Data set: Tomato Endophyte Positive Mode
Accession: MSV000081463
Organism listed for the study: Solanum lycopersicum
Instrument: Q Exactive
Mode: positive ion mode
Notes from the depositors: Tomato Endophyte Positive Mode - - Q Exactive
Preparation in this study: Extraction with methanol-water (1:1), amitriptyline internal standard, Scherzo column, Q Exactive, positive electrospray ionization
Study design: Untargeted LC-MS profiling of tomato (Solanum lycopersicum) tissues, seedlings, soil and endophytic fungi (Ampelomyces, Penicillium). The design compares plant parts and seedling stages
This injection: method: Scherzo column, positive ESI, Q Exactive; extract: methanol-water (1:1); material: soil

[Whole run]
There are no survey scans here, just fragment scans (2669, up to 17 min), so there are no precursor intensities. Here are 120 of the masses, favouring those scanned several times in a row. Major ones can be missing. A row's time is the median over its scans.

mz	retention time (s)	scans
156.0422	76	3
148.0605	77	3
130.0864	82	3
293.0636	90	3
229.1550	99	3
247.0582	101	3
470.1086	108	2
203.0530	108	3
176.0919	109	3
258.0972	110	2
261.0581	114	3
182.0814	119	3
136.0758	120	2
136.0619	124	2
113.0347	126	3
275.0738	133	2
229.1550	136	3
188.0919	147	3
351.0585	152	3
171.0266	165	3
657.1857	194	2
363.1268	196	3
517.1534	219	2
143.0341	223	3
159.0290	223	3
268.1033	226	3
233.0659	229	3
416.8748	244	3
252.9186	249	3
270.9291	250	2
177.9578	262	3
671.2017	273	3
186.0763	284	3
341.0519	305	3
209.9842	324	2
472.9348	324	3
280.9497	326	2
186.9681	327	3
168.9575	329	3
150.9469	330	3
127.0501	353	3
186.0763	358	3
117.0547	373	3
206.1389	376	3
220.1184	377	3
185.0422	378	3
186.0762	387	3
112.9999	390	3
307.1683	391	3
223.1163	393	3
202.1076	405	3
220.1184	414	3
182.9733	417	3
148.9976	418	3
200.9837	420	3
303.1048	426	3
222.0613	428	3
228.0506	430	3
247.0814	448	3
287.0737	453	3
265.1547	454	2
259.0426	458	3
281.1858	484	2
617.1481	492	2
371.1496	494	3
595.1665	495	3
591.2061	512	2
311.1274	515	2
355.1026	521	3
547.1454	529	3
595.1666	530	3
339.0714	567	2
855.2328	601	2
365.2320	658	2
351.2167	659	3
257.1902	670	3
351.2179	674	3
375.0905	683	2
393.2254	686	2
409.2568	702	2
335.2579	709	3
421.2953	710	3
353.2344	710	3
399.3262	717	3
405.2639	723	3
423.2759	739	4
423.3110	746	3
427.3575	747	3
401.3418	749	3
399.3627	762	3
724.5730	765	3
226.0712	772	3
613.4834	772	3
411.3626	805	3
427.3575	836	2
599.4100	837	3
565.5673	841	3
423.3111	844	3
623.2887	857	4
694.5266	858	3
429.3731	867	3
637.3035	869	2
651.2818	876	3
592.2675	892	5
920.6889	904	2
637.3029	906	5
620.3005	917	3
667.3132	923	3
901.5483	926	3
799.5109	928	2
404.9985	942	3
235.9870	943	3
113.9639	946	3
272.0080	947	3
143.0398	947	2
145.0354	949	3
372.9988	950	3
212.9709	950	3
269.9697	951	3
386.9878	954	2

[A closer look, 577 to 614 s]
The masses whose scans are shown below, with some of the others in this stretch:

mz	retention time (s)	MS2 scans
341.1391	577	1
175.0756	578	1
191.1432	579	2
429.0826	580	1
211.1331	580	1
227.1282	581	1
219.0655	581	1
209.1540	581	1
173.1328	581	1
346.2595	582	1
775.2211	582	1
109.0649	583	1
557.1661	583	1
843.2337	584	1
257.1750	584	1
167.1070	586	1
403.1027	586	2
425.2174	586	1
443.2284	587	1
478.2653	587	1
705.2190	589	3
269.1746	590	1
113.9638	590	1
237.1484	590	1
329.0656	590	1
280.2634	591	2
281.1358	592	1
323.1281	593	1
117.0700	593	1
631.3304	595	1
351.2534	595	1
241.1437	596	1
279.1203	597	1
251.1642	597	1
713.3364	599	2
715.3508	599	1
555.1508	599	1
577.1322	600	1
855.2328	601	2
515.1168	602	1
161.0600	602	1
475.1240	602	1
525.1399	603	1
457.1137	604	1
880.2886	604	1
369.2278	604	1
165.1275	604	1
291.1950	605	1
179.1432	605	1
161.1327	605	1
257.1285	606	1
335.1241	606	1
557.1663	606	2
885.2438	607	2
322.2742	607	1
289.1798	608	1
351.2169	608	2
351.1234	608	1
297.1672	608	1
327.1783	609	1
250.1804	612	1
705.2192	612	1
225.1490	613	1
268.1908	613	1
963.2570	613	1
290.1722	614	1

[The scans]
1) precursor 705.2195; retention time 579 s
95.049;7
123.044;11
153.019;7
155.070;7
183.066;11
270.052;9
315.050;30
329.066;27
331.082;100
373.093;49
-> Tentative formulas, best first: C37H37O14+, score 0.49; C25H41N2O21+, score 0.17. Small ions: 155.070 C8H11O3+, 123.044 C7H7O2+, 95.049 C6H7O+.

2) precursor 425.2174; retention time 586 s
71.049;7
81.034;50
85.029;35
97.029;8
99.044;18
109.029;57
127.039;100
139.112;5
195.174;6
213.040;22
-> The ion is C22H33O8+.
Annotated peaks:
  71.049 C4H7O+
  81.034 C5H5O+
  85.029 C4H5O2+
  97.029 C5H5O2+
  99.044 C5H7O2+
  109.029 C6H5O2+
  127.039 C6H7O3+
  139.112 C9H15O+
  195.174 C13H23O+
  213.040 C9H9O6+

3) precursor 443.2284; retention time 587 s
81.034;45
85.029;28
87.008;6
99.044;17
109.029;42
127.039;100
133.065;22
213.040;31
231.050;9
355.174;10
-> The ion is C22H35O9+.
Annotated peaks:
  81.034 C5H5O+
  85.029 C4H5O2+
  87.008 C3H3O3+
  99.044 C5H7O2+
  109.029 C6H5O2+
  127.039 C6H7O3+
  133.065 C9H9O+
  213.040 C9H9O6+
  231.050 C9H11O7+

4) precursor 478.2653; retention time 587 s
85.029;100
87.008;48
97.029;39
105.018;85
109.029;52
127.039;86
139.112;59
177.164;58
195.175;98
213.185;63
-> C22H40NO10+; most likely C22H36O10 as [M+NH4]+. No structure assigned.
Annotated peaks:
  85.029 C4H5O2+
  87.008 C3H3O3+
  97.029 C5H5O2+
  105.018 C3H5O4+
  109.029 C6H5O2+
  127.039 C6H7O3+
  139.112 C9H15O+
  177.164 C13H21+
  195.175 C13H23O+
  213.185 C13H25O2+

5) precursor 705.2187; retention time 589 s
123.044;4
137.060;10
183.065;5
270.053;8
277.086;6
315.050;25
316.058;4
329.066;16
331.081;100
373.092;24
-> Tentative formulas, best first: C37H37O14+, score 0.70. Top candidate: [M+H]+ of C37H36O14. Assuming C37H37O14+: peaks explained: 373.092 C19H17O8+, 331.081 C17H15O7+, 329.066 C17H13O7+, 315.050 C16H11O7+, 277.086 C18H13O3+, 183.065 C9H11O4+, 137.060 C8H9O2+, 123.044 C7H7O2+.

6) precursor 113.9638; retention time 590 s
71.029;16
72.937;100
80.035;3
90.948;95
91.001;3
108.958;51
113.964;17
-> Reads as iron adduct ion (FeC2H4NO+).

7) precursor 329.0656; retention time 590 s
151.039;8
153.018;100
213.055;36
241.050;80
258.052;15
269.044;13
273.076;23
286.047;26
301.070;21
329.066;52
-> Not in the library, but it fragments like 4,6-dihydroxy-2-[(3-hydroxy-4-methoxyphenyl)methylidene]-1-benzofuran-3-one (COc1ccc(C=C2Oc3cc(O)cc(O)c3C2=O)cc1O) offset by +27.9949 = +CO. Formula C17H12O7, [M+H]+. The scaffold is a hypothesis.
Annotated peaks:
  151.039 C8H7O3+
  153.018 C7H5O4+
  213.055 C13H9O3+
  241.050 C14H9O4+ (loss of C3H4O3)
  258.052 C14H10O5+•
  269.044 C15H9O5+ (loss of C2H4O2)
  273.076 C15H13O5+ (loss of C2O2)
  286.047 C15H10O6+•
  301.070 C16H13O6+ (loss of CO)
  329.066 C17H13O7+ precursor

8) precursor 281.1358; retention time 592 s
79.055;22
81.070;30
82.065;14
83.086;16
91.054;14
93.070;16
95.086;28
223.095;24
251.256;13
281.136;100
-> Small ions: 95.086 C7H11+, 93.070 C7H9+, 91.054 C7H7+, 83.086 C6H11+, 82.065 C5H8N+, 81.070 C6H9+, 79.055 C6H7+.

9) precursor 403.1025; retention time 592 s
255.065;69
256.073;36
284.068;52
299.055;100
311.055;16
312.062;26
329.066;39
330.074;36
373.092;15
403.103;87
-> C20H19O9+; most likely C20H18O9 as [M+H]+. No structure assigned. Class: Flavonoids.
Annotated peaks:
  255.065 C15H11O4+
  256.073 C15H12O4+•
  284.068 C16H12O5+•
  299.055 C16H11O6+
  311.055 C17H11O6+ (loss of C3H8O3)
  312.062 C17H12O6+•
  329.066 C17H13O7+ (loss of C3H6O2)
  330.074 C17H14O7+•
  373.092 C19H17O8+ (loss of CH2O)
  403.103 C20H19O9+ precursor

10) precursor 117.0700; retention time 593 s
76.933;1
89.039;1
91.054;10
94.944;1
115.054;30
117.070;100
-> The ion is C9H9+.

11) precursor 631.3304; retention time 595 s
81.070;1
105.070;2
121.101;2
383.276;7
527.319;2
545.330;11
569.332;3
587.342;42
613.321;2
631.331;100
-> C29H52NaO13+; most likely C29H52O13 as [M+Na]+. No structure assigned.
Annotated peaks:
  105.070 C8H9+
  121.101 C9H13+
  383.276 C20H40NaO5+
  527.319 C26H48NaO9+
  545.330 C26H50NaO10+ (loss of C3H2O3)
  569.332 C28H50NaO10+ (loss of CH2O3)
  587.342 C28H52NaO11+ (loss of CO2)
  613.321 C29H50NaO12+ (loss of H2O)
  631.331 C29H52NaO13+ precursor

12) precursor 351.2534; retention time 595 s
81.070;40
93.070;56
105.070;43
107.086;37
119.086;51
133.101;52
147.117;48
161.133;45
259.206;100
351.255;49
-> C21H35O4+; most likely C21H34O4 as [M+H]+. No structure assigned.
Annotated peaks:
  81.070 C6H9+
  93.070 C7H9+
  105.070 C8H9+
  107.086 C8H11+
  119.086 C9H11+
  133.101 C10H13+
  147.117 C11H15+
  161.133 C12H17+
  259.206 C18H27O+ (loss of C3H8O3)
  351.255 C21H35O4+ precursor

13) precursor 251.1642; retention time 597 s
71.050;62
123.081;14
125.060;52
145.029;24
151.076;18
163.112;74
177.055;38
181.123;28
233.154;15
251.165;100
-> C15H23O3+; most likely C15H22O3 as [M+H]+. No structure assigned.
Annotated peaks:
  71.050 C4H7O+
  123.081 C8H11O+
  125.060 C7H9O2+
  151.076 C9H11O2+
  163.112 C11H15O+ (loss of C4H8O2)
  181.123 C11H17O2+ (loss of C4H6O)
  233.154 C15H21O2+ (loss of H2O)
  251.165 C15H23O3+ precursor

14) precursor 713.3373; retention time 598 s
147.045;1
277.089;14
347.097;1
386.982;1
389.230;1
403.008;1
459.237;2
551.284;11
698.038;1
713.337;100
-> Tentative formulas, best first: C33H54NaO15+, score 0.31. Mass differences fit C6H10O5 to 551.284.

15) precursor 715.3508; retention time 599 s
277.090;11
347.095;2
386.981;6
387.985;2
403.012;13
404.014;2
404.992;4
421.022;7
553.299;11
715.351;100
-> Tentative composition C33H56NaO15+. A better scan would help confirm this.
Annotated peaks:
  277.090 C9H18NaO8+
  347.095 C12H20NaO10+
  403.012 C12H12NaO14+
  404.992 C11H10NaO15+
  421.022 C12H14NaO15+
  553.299 C27H46NaO10+
  715.351 C33H56NaO15+ precursor

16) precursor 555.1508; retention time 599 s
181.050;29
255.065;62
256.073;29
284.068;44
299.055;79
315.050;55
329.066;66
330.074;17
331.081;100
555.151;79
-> C28H27O12+; most likely C28H26O12 as [M+H]+. No structure assigned.
Annotated peaks:
  181.050 C9H9O4+
  255.065 C15H11O4+
  256.073 C15H12O4+•
  284.068 C16H12O5+•
  299.055 C16H11O6+
  315.050 C16H11O7+
  329.066 C17H13O7+
  330.074 C17H14O7+•
  331.081 C17H15O7+
  555.151 C28H27O12+ precursor
Candidates for C28H26O12 [M+H]+, with the chance of each:
  COc1cc(C(=O)C(CO)Oc2c(OC)cc(-c3cc(=O)c4c(O)cc(O)cc4o3)cc2OC)cc(OC)c1O (in silico) (0.20)
  other (0.80)

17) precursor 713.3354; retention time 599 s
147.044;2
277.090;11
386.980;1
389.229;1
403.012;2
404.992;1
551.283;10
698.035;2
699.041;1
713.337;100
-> Tentative formulas, best first: C33H54NaO15+, score 0.47. Mass differences fit C6H10O5 to 551.283.

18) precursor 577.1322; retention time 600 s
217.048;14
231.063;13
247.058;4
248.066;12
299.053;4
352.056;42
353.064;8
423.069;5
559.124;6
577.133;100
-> Appears at about the same time as scan 16, and together they fit one molecule, C28H26O12, as [M+H]+ there and [M+Na]+ here. The ion is then C28H26NaO12+.
Annotated peaks:
  217.048 C10H10NaO4+
  231.063 C11H12NaO4+
  247.058 C11H12NaO5+
  248.066 C11H13NaO5+•
  299.053 C14H12NaO6+
  352.056 C17H13NaO7+•
  353.064 C17H14NaO7+
  423.069 C20H16NaO9+
  559.124 C28H24NaO11+ (loss of H2O)
  577.133 C28H26NaO12+ precursor

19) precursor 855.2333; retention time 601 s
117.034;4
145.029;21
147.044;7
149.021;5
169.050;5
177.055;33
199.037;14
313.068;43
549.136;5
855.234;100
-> No confident match or formula.

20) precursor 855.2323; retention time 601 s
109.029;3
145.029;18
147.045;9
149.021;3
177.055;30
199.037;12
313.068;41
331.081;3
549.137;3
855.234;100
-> Small ions: 109.029 C6H5O2+.

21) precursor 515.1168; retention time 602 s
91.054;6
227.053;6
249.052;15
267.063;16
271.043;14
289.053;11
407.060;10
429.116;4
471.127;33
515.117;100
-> C23H24NaO12+; most likely C23H24O12 as [M+Na]+. No structure assigned.
Annotated peaks:
  91.054 C7H7+
  227.053 C8H12NaO6+
  249.052 C14H10NaO3+
  267.063 C14H12NaO4+
  271.043 C9H12NaO8+
  289.053 C9H14NaO9+
  429.116 C20H22NaO9+ (loss of C3H2O3)
  471.127 C22H24NaO10+ (loss of CO2)
  515.117 C23H24NaO12+ precursor
Candidates for C23H24O12 [M+Na]+, with the chance of each:
  O=C(O)CC(=O)OCC1OC(Oc2cccc(O)c2C(=O)OCc2ccccc2)C(O)C(O)C1O (in silico) (0.16)
  other (0.84)

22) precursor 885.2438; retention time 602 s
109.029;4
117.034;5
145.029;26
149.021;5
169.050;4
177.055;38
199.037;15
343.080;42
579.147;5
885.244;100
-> [M+Na]+ of C40H46O21; a weak lead is COc1cc(C=CC(=O)OCC2OC(COC(C)=O)(OC3OC(COC(C)=O)C(O)C(OC(C)=O)C3OC(C)=O)C(OC(=O)C=Cc3ccc(O)c(OC)c3)C2O)ccc1O or something close to it. Class: Carboxylic acids and derivatives.
Annotated peaks:
  109.029 C6H5O2+
  117.034 C8H5O+
  145.029 C9H5O2+
  149.021 C6H6NaO3+
  169.050 C8H9O4+
  177.055 C10H9O3+
  199.037 C10H8NaO3+
  343.080 C16H16NaO7+
  579.147 C28H28NaO12+
  885.244 C40H46NaO21+ precursor

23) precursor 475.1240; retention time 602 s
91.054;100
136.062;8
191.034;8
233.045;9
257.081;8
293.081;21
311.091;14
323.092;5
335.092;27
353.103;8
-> Tentative composition C23H23O11+.
Annotated peaks:
  91.054 C7H7+
  191.034 C10H7O4+
  233.045 C12H9O5+
  257.081 C15H13O4+
  293.081 C18H13O4+
  311.091 C18H15O5+
  323.092 C19H15O5+
  335.092 C20H15O5+
  353.103 C20H17O6+

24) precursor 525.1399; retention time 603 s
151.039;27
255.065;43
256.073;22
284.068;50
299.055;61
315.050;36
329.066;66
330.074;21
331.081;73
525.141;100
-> C27H25O11+; most likely C27H24O11 as [M+H]+. No structure assigned.
Annotated peaks:
  151.039 C8H7O3+
  255.065 C15H11O4+
  256.073 C15H12O4+•
  284.068 C16H12O5+•
  299.055 C16H11O6+
  315.050 C16H11O7+
  329.066 C17H13O7+
  330.074 C17H14O7+•
  331.081 C17H15O7+
  525.141 C27H25O11+ precursor
Candidates for C27H24O11 [M+H]+, with the chance of each:
  COc1cc(C(=O)C(CO)Oc2c(OC)cc(-c3cc(=O)c4c(O)cc(O)cc4o3)cc2OC)ccc1O (in silico) (0.20)
  other (0.80)

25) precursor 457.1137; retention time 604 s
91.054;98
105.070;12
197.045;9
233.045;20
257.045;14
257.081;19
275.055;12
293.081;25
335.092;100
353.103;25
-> Tentative composition C23H21O10+.
Annotated peaks:
  91.054 C7H7+
  105.070 C8H9+
  197.045 C9H9O5+
  233.045 C12H9O5+
  257.045 C14H9O5+
  257.081 C15H13O4+
  275.055 C14H11O6+
  293.081 C18H13O4+
  335.092 C20H15O5+
  353.103 C20H17O6+

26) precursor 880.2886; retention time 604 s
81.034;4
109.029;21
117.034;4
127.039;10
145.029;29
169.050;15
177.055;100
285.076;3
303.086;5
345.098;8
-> Elutes with scan 22, and the two masses fit one molecule, C40H46O21, as [M+Na]+ there and [M+NH4]+ here. [M+NH4]+ of C40H46O21; a weak lead is COc1cc(C=CC(=O)OCC2OC(COC(C)=O)(OC3OC(COC(C)=O)C(O)C(OC(C)=O)C3OC(C)=O)C(OC(=O)C=Cc3ccc(O)c(OC)c3)C2O)ccc1O or something close to it.
Annotated peaks:
  81.034 C5H5O+
  109.029 C6H5O2+
  117.034 C8H5O+
  127.039 C6H7O3+
  145.029 C9H5O2+
  169.050 C8H9O4+
  177.055 C10H9O3+
  303.086 C16H15O6+
  345.098 C18H17O7+

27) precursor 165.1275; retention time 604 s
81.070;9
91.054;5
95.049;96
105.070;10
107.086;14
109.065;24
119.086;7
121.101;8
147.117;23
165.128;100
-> The ion is C11H17O+.
Annotated peaks:
  81.070 C6H9+ (loss of C5H8O)
  91.054 C7H7+ (loss of C4H10O)
  95.049 C6H7O+ (loss of C5H10)
  105.070 C8H9+ (loss of C3H8O)
  107.086 C8H11+ (loss of C3H6O)
  109.065 C7H9O+ (loss of C4H8)
  119.086 C9H11+ (loss of C2H6O)
  121.101 C9H13+ (loss of C2H4O)
  147.117 C11H15+ (loss of H2O)
  165.128 C11H17O+ precursor

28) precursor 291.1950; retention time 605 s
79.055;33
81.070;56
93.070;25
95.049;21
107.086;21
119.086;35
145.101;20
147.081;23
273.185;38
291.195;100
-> Level 3: related to the [M+H]+ ion of 8-[3-oxo-2-[(E)-pent-2-enyl]cyclopenten-1-yl]octanoic acid, CCC=CCC1=C(CCCCCCCC(=O)O)CCC1=O, with -H2 (-2.0157 Da). Ion C18H27O3+, neutral C18H26O3. Reads as two fewer hydrogens (one more ring or double bond). Treat the relationship as a lead only.
Annotated peaks:
  79.055 C6H7+
  81.070 C6H9+
  93.070 C7H9+
  95.049 C6H7O+
  107.086 C8H11+
  119.086 C9H11+
  145.101 C11H13+
  147.081 C10H11O+
  273.185 C18H25O2+ (loss of H2O)
  291.195 C18H27O3+ precursor

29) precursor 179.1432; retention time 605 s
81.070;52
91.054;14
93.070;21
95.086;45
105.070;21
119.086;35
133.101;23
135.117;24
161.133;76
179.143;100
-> Level 3: related to the [M+H-2H2O]+ ion of 10-Hydroxydecanoic acid, O=C(O)CCCCCCCCCO, with +C2H2 (+26.0157 Da). That gives C12H19O+. Probably C2H2 more (two carbons and a double bond); the site is not known. The link is tentative.
Annotated peaks:
  81.070 C6H9+ (loss of C6H10O)
  91.054 C7H7+ (loss of C5H12O)
  93.070 C7H9+ (loss of C5H10O)
  95.086 C7H11+ (loss of C5H8O)
  105.070 C8H9+ (loss of C4H10O)
  119.086 C9H11+ (loss of C3H8O)
  133.101 C10H13+ (loss of C2H6O)
  135.117 C10H15+ (loss of C2H4O)
  161.133 C12H17+ (loss of H2O)
  179.143 C12H19O+ precursor

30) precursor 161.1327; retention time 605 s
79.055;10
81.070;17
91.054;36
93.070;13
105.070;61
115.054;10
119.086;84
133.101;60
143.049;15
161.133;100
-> The ion is C12H17+.
Annotated peaks:
  79.055 C6H7+ (loss of C6H10)
  81.070 C6H9+ (loss of C6H8)
  91.054 C7H7+ (loss of C5H10)
  93.070 C7H9+ (loss of C5H8)
  105.070 C8H9+ (loss of C4H8)
  119.086 C9H11+ (loss of C3H6)
  133.101 C10H13+ (loss of C2H4)
  161.133 C12H17+ precursor

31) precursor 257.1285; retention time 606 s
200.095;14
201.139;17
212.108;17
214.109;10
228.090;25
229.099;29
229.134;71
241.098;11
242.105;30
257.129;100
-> The ion is C15H17N2O2+.
Annotated peaks:
  200.095 C12H12N2O+•
  201.139 C13H17N2+ (loss of C2O2)
  212.108 C14H14NO+ (loss of CH3NO)
  228.090 C13H12N2O2+•
  229.134 C14H17N2O+ (loss of CO)
  241.098 C14H13N2O2+ (loss of CH4)
  242.105 C14H14N2O2+•
  257.129 C15H17N2O2+ precursor

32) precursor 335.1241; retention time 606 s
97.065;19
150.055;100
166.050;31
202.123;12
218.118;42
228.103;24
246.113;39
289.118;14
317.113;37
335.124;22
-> The ion is C16H19N2O6+.
Annotated peaks:
  97.065 C6H9O+
  150.055 C8H8NO2+
  166.050 C8H8NO3+
  202.123 C13H16NO+
  218.118 C13H16NO2+
  228.103 C14H14NO2+
  246.113 C14H16NO3+ (loss of C2H3NO3)
  289.118 C15H17N2O4+ (loss of CH2O2)
  317.113 C16H17N2O5+ (loss of H2O)
  335.124 C16H19N2O6+ precursor

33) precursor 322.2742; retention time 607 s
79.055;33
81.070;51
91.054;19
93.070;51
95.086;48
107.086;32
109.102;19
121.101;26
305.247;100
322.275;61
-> The ion is C20H36NO2+.
Annotated peaks:
  79.055 C6H7+
  81.070 C6H9+
  91.054 C7H7+
  93.070 C7H9+
  95.086 C7H11+
  107.086 C8H11+
  109.102 C8H13+
  121.101 C9H13+
  305.247 C20H33O2+ (loss of NH3)
  322.275 C20H36NO2+ precursor

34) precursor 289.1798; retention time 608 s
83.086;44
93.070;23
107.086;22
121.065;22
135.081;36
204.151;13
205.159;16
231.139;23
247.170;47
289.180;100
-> The ion is C18H25O3+.
Annotated peaks:
  83.086 C6H11+
  93.070 C7H9+
  107.086 C8H11+
  121.065 C8H9O+
  135.081 C9H11O+
  204.151 C14H20O+•
  205.159 C14H21O+ (loss of C4H4O2)
  231.139 C15H19O2+ (loss of C3H6O)
  247.170 C16H23O2+ (loss of C2H2O)
  289.180 C18H25O3+ precursor

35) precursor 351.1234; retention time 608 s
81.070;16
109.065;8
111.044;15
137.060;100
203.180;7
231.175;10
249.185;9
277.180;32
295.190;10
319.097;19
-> Tentative composition C21H19O5+.
Annotated peaks:
  81.070 C6H9+
  109.065 C7H9O+
  111.044 C6H7O2+
  137.060 C8H9O2+
  319.097 C20H15O4+ (loss of CH4O)

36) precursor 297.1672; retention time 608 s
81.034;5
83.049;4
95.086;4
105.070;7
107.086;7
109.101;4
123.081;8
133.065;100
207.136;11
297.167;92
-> The ion is C14H26NaO5+. This ion alone may not settle the call.
Annotated peaks:
  81.034 C5H5O+
  105.070 C8H9+
  107.086 C8H11+
  123.081 C8H11O+
  133.065 C9H9O+
  207.136 C11H20NaO2+ (loss of C3H6O3)
  297.167 C14H26NaO5+ precursor

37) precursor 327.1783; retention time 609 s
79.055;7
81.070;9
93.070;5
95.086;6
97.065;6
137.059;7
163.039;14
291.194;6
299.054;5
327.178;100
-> Small ions: 97.065 C6H9O+, 95.086 C7H11+, 93.070 C7H9+, 81.070 C6H9+, 79.055 C6H7+.

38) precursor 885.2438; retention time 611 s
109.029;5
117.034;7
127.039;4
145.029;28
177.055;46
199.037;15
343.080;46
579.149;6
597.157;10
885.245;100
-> [M+Na]+ of C40H46O21; a weak lead is COc1cc(C=CC(=O)OCC2OC(COC(C)=O)(OC3OC(COC(C)=O)C(O)C(OC(C)=O)C3OC(C)=O)C(OC(=O)C=Cc3ccc(O)c(OC)c3)C2O)ccc1O or something close to it.
Annotated peaks:
  109.029 C6H5O2+
  117.034 C8H5O+
  127.039 C6H7O3+
  145.029 C9H5O2+
  177.055 C10H9O3+
  199.037 C10H8NaO3+
  343.080 C16H16NaO7+
  597.157 C28H30NaO13+
  885.245 C40H46NaO21+ precursor

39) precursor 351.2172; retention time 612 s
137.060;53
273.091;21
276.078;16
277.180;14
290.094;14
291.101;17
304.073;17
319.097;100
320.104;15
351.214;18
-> The ion is C20H31O5+. Much of the strong signal is not assigned to this ion.

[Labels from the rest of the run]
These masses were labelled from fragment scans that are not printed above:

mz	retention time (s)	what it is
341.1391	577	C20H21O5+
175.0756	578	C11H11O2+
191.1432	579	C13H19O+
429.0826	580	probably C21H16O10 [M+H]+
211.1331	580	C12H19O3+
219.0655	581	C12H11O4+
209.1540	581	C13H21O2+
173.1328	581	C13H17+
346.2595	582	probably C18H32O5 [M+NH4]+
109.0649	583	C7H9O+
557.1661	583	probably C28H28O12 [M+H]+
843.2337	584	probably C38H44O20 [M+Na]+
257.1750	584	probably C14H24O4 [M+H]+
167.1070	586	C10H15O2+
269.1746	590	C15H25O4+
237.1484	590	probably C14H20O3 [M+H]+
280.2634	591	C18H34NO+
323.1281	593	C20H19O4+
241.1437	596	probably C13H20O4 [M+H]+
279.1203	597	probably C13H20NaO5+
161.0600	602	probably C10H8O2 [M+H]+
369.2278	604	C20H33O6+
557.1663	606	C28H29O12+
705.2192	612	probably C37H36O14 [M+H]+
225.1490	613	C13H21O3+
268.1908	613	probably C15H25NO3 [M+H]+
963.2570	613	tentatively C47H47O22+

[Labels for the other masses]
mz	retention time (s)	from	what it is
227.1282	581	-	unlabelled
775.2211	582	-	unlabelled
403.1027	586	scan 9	probably C20H18O9 [M+H]+
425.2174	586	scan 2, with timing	probably [M+H-2H2O]+ of the molecule that gives 478.2653 (C22H36O10)
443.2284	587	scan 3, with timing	probably [M+H-H2O]+ of the molecule that gives 478.2653 (C22H36O10)
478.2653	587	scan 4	probably C22H36O10 [M+NH4]+
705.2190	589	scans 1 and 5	unlabelled
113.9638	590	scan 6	probably an iron adduct ion
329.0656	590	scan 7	probably C17H12O7 [M+H]+
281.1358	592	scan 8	unlabelled
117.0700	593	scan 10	probably C9H9+
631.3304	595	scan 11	probably C29H52O13 [M+Na]+
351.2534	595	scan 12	probably C21H34O4 [M+H]+
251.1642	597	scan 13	probably C15H22O3 [M+H]+
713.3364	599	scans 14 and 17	unlabelled
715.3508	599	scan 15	tentatively C33H56NaO15+
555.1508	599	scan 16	probably C28H26O12 [M+H]+
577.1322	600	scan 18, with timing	probably [M+Na]+ of the molecule that gives 555.1508 (C28H26O12)
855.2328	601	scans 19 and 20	unlabelled
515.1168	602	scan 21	probably C23H24O12 [M+Na]+
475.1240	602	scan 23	tentatively C23H23O11+
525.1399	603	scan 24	probably C27H24O11 [M+H]+
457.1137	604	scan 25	tentatively C23H21O10+
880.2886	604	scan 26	tentatively COc1cc(C=CC(=O)OCC2OC(COC(C)=O)(OC3OC(COC(C)=O)C(O)C(OC(C)=O)C3OC(C)=O)C(OC(=O)C=Cc3ccc(O)c(OC)c3)C2O)ccc1O or an isomer, C40H46O21 [M+NH4]+
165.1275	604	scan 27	C11H17O+
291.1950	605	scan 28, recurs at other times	probably C18H26O3 [M+H]+ (perhaps background, or a peak's tail)
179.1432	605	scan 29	C12H19O+
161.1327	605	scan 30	C12H17+
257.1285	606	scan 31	C15H17N2O2+
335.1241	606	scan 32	C16H19N2O6+
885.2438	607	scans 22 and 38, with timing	probably [M+Na]+ of the molecule that gives 880.2886 (C40H46O21)
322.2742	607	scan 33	C20H36NO2+
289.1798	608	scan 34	C18H25O3+
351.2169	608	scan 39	probably C20H31O5+ (the spectrum may be mixed)
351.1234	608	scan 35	tentatively C21H19O5+
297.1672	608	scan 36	probably C14H26NaO5+
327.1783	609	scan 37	unlabelled
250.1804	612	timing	probably [M+H-H2O]+ of the molecule that gives 268.1908 (C15H25NO3)
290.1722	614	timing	probably [M+Na]+ of the molecule that gives 268.1908 (C15H25NO3)

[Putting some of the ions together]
- At 587 s, 3 masses probably come from one molecule, C22H36O10: 478.2653 [M+NH4]+, 443.2284 [M+H-H2O]+ and 425.2174 [M+H-2H2O]+.
- At 599 s, 2 masses probably come from one molecule, C28H26O12: 555.1508 [M+H]+ and 577.1322 [M+Na]+.
- At 604 s, 2 masses probably come from one molecule, tentatively COc1cc(C=CC(=O)OCC2OC(COC(C)=O)(OC3OC(COC(C)=O)C(O)C(OC(C)=O)C3OC(C)=O)C(OC(=O)C=Cc3ccc(O)c(OC)c3)C2O)ccc1O or an isomer (C40H46O21): 880.2886 [M+NH4]+ and 885.2438 [M+Na]+.
- At 613 s, 3 masses probably come from one molecule, C15H25NO3: 268.1908 [M+H]+, 290.1722 [M+Na]+ and 250.1804 [M+H-H2O]+.